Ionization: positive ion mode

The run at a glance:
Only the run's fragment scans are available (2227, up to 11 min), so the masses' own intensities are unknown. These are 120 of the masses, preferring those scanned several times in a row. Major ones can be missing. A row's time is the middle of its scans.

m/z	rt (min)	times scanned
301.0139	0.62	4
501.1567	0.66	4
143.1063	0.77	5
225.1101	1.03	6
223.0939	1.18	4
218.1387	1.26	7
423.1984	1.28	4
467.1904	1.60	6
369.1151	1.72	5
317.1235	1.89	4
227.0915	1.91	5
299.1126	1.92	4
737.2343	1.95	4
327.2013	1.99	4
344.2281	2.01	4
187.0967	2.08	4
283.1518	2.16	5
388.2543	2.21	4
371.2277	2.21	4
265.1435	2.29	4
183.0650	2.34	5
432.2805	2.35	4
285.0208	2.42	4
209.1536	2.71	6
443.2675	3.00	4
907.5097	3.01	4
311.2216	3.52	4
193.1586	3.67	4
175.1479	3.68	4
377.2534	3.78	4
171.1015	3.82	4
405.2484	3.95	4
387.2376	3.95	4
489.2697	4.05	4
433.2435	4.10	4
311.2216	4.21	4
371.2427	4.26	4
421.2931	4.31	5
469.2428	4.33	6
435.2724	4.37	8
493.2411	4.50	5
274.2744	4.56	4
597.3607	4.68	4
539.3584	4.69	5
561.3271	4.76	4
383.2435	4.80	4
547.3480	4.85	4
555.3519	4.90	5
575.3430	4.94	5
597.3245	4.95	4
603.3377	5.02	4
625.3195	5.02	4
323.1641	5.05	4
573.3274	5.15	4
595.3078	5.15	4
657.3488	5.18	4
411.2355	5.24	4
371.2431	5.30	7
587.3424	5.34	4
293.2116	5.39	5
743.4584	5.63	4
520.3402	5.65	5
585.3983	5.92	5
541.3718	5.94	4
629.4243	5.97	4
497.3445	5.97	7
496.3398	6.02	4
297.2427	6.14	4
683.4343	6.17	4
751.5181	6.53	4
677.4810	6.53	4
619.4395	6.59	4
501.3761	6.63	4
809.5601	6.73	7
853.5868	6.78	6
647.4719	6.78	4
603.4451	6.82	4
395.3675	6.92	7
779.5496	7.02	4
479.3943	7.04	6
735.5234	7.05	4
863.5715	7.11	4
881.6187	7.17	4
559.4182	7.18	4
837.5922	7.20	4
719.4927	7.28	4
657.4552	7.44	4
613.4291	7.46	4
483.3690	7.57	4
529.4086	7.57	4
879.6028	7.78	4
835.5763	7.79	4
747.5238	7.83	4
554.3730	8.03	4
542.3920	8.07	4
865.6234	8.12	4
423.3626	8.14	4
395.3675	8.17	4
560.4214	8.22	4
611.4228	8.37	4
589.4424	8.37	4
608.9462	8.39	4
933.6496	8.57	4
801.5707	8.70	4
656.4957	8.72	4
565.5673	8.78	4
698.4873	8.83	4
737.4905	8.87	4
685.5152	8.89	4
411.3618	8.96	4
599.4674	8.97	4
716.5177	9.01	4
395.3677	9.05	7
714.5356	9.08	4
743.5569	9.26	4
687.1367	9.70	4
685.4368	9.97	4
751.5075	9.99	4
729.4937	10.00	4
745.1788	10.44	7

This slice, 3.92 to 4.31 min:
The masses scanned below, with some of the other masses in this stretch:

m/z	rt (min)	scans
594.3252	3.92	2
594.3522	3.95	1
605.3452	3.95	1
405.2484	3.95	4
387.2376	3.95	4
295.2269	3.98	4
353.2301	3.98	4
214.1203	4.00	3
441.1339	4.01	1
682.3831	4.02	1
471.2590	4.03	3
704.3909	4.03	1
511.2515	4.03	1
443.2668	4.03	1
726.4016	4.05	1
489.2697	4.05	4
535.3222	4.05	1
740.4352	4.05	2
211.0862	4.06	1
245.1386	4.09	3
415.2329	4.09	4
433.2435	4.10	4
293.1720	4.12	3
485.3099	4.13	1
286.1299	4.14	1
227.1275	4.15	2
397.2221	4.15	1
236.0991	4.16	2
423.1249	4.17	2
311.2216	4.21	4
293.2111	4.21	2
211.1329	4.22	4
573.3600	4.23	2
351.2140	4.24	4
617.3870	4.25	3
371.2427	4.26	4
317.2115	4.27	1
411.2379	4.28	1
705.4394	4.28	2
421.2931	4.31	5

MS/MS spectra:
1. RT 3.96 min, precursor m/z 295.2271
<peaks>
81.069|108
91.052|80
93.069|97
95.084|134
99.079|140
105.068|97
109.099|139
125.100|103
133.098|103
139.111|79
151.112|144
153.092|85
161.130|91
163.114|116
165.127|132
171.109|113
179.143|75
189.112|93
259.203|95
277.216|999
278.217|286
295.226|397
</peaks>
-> Composition C18H31O3+; not identified further. Confidence 1.00.
Peak assignments: m/z 81.069 C6H9+; m/z 93.069 C7H9+; m/z 99.079 C6H11O+; m/z 139.111 C9H15O+; m/z 151.112 C10H15O+; m/z 165.127 C11H17O+; m/z 179.143 C12H19O+; m/z 277.216 C18H29O2+; m/z 295.226 precursor

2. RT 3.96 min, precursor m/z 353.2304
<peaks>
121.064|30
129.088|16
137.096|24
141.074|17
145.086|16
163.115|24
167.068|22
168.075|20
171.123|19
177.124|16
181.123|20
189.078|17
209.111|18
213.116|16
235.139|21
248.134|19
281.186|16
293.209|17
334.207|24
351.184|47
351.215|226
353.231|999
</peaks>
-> Ion formula probably C20H33O5+. This scan alone may not settle the call.

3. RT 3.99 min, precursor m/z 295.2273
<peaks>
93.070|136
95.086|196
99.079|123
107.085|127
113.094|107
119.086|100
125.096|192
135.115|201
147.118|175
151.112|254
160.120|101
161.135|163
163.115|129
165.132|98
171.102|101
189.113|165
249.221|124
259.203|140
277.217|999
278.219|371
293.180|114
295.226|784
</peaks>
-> Composition C18H31O3+; not identified further. This scan alone may not settle the call.

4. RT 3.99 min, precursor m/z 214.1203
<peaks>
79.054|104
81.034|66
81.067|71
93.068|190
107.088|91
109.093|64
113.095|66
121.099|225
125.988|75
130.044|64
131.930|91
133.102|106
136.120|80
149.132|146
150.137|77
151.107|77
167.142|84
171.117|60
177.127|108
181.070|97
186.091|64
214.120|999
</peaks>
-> Composition C12H17NNaO+; not identified further. This ion alone may not settle the call.

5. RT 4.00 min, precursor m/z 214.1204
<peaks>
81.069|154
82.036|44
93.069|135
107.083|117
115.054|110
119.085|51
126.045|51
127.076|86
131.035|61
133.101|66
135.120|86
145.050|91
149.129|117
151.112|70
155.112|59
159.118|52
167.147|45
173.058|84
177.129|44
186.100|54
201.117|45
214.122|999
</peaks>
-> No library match. No formula scored well. Fragments with one fitting formula: 151.112 C10H15O+, 133.101 C10H13+, 119.085 C9H11+, 115.054 C9H7+, 93.069 C7H9+.

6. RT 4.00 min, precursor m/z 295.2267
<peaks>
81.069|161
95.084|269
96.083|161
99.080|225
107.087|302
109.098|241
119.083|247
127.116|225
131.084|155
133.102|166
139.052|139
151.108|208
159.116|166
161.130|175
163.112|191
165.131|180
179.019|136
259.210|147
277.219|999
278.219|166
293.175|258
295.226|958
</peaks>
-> Composition C18H31O3+; not identified further.

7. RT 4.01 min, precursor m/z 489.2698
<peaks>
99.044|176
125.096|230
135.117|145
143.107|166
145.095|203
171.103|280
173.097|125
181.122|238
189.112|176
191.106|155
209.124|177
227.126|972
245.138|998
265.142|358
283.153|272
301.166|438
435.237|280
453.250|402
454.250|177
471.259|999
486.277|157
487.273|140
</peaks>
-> Ion formula probably C24H41O10+. Confidence 0.79.
Peak assignments: m/z 99.044 C5H7O2+; m/z 125.096 C8H13O+; m/z 135.117 C10H15+; m/z 143.107 C8H15O2+; m/z 181.122 C11H17O2+; m/z 189.112 C9H17O4+; m/z 191.106 C12H15O2+; m/z 245.138 C12H21O5+; m/z 283.153 C15H23O5+; m/z 435.237 C24H35O7+; m/z 471.259 C24H39O9+

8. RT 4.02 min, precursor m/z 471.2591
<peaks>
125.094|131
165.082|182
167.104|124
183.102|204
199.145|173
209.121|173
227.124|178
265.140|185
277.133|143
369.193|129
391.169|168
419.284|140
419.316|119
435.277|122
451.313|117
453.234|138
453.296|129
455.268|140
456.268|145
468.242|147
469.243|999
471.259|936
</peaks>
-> Ion formula probably C24H39O9+. This ion alone may not settle the call. Some main peaks are unassigned, so the spectrum may be mixed.

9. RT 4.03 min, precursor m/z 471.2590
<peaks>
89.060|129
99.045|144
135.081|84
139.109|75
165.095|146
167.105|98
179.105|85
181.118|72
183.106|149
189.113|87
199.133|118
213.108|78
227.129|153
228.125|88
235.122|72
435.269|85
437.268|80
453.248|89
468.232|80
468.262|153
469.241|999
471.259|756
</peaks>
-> Ion formula probably C24H39O9+. This ion alone may not settle the call.

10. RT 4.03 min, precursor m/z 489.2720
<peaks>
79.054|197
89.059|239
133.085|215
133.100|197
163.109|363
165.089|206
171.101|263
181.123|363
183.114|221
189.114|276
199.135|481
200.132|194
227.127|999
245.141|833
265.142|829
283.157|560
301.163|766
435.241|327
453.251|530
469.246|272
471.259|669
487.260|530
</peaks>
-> The ion at 245.141 would be the monomer if this is a proton-bound dimer. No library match. Formula candidates: C24H42ClN2O6+ 0.10. Precursor loses H2O to 471.259, 2 H2O to 453.251, 3 H2O to 435.241. Fragments with one fitting formula: 171.101 C9H15O3+, 133.085 C6H13O3+, 89.059 C4H9O2+, 79.054 C6H7+. Possible markers: 133.085 (polyethylene glycol unit), 89.059 (polyethylene glycol unit).

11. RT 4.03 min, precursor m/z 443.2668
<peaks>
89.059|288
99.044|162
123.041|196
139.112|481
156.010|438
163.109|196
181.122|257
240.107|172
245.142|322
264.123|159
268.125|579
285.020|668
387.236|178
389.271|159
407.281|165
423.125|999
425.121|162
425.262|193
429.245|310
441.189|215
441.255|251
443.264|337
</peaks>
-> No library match. No formula scored well. Fragments with one fitting formula: 99.044 C5H7O2+, 89.059 C4H9O2+. Possible markers: 89.059 (polyethylene glycol unit).

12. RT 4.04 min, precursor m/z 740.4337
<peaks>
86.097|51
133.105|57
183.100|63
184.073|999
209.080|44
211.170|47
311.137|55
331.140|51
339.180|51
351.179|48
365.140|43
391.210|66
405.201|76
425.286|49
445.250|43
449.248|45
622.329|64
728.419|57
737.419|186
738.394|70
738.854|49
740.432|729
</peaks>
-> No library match. Formula candidates: C40H63NNaO10+ 0.12.

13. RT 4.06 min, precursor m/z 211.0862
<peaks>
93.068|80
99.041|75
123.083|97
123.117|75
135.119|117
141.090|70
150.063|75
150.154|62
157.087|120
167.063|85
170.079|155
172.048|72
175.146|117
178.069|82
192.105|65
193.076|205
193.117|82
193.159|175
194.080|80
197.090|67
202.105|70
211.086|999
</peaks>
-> Composition C13H11N2O+; not identified further. This scan alone may not settle the call.

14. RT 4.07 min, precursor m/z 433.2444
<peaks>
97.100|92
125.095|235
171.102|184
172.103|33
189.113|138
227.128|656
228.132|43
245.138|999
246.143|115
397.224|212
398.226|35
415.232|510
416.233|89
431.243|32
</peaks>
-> Ion formula probably C21H37O9+. This scan alone may not settle the call. Confidence 0.71.
Peak assignments: m/z 97.100 C7H13+; m/z 125.095 C8H13O+; m/z 171.102 C9H15O3+; m/z 227.128 C12H19O4+; m/z 245.138 C12H21O5+; m/z 415.232 C21H35O8+

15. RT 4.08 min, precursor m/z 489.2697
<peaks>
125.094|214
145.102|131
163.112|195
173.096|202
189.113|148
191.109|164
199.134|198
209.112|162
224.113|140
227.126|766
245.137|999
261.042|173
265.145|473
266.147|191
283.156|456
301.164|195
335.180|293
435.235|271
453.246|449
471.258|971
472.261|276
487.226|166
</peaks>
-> Ion formula probably C24H41O10+. This scan alone may not settle the call.

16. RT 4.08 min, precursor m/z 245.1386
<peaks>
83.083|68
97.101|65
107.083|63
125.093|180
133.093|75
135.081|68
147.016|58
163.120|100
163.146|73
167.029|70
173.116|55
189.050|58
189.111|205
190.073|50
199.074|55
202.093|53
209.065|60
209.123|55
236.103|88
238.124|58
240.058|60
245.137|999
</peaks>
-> Ion formula probably C12H21O5+. This scan alone may not settle the call.

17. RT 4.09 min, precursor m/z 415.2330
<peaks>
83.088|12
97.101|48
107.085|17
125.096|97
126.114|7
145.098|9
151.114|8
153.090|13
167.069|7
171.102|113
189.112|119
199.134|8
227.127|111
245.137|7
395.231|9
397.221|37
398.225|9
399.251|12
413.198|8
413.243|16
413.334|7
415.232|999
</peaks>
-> Composition C21H35O8+; not identified further. Confidence 0.96.
Peak assignments: m/z 97.101 C7H13+; m/z 107.085 C8H11+; m/z 125.096 C8H13O+; m/z 153.090 C9H13O2+; m/z 167.069 C9H11O3+; m/z 171.102 C9H15O3+; m/z 189.112 C9H17O4+; m/z 227.127 C12H19O4+; m/z 245.137 C12H21O5+; m/z 397.221 C21H33O7+; m/z 415.232 precursor

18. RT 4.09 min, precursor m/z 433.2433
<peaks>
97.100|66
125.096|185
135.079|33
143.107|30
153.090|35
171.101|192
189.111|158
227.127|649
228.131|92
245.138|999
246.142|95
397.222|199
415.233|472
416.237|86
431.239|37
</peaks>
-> Ion formula probably C21H37O9+.
Peak assignments: m/z 97.100 C7H13+; m/z 125.096 C8H13O+; m/z 171.101 C9H15O3+; m/z 189.111 C9H17O4+; m/z 227.127 C12H19O4+; m/z 245.138 C12H21O5+; m/z 397.222 C21H33O7+; m/z 415.233 C21H35O8+

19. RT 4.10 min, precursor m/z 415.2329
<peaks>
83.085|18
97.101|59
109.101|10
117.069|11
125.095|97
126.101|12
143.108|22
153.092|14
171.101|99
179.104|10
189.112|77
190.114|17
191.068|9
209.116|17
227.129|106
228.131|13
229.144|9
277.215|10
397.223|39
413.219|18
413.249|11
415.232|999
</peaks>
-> Ion formula probably C21H35O8+. Confidence 0.67.
Peak assignments: m/z 83.085 C6H11+; m/z 97.101 C7H13+; m/z 109.101 C8H13+; m/z 117.069 C9H9+; m/z 125.095 C8H13O+; m/z 171.101 C9H15O3+; m/z 189.112 C9H17O4+; m/z 209.116 C12H17O3+; m/z 229.144 C12H21O4+; m/z 277.215 C18H29O2+; m/z 415.232 precursor

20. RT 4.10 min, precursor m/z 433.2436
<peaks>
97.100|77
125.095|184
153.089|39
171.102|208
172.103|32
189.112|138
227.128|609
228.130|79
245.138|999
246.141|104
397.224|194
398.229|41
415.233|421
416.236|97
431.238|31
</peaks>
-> Ion formula probably C21H37O9+.
Peak assignments: m/z 125.095 C8H13O+; m/z 171.102 C9H15O3+; m/z 189.112 C9H17O4+; m/z 227.128 C12H19O4+; m/z 245.138 C12H21O5+; m/z 415.233 C21H35O8+

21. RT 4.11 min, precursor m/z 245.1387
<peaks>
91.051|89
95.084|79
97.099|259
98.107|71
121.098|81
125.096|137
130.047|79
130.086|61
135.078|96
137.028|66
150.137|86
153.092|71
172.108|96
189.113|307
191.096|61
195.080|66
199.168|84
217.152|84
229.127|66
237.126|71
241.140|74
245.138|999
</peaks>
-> Composition C12H21O5+; not identified further. This scan alone may not settle the call.

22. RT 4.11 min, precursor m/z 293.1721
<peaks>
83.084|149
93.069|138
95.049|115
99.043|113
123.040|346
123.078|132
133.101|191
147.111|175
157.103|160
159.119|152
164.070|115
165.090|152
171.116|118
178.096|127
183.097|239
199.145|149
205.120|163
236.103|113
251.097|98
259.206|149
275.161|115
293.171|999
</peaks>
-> Ion formula probably C15H26NaO4+. This scan alone may not settle the call.

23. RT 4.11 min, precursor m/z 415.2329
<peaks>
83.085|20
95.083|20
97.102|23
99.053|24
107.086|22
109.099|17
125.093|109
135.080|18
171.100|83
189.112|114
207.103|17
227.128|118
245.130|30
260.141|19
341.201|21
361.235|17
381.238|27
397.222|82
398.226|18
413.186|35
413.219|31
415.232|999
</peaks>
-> Composition C21H35O8+; not identified further. This ion alone may not settle the call.

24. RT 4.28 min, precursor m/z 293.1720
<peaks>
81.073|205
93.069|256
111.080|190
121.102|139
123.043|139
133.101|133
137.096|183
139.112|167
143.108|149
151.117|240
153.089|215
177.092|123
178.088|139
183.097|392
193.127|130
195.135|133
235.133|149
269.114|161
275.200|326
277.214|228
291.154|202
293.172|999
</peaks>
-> Ion formula probably C15H26NaO4+. This scan alone may not settle the call.

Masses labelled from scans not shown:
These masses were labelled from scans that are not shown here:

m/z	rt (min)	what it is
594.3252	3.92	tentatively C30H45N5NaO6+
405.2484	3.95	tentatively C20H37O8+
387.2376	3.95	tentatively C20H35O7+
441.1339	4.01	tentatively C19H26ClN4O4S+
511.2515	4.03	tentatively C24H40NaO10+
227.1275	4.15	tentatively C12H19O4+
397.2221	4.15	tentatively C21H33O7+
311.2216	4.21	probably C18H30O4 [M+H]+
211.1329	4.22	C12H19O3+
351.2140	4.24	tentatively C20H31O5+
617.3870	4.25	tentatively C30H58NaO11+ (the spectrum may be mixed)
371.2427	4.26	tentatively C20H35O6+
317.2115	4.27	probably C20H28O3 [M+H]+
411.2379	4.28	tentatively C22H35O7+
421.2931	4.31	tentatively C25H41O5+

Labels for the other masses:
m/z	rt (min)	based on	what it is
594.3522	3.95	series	probably a PEG-type polymer or detergent, one of a series 44.026 Da apart in neutral mass
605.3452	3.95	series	probably a PEG-type polymer or detergent, one of a series 44.026 Da apart in neutral mass
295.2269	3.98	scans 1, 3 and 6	C18H31O3+
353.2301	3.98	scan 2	tentatively C20H33O5+
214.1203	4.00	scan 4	probably C12H17NNaO+
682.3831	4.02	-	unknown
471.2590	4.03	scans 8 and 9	tentatively C24H39O9+ (the spectrum may be mixed)
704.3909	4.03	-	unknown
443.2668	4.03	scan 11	unknown
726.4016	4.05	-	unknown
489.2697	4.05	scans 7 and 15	tentatively C24H41O10+
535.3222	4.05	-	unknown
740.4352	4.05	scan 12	unknown
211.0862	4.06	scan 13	probably C13H11N2O+
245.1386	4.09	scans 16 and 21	tentatively C12H21O5+
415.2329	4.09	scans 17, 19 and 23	C21H35O8+
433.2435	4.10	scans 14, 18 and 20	tentatively C21H37O9+
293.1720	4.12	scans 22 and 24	tentatively C15H26NaO4+
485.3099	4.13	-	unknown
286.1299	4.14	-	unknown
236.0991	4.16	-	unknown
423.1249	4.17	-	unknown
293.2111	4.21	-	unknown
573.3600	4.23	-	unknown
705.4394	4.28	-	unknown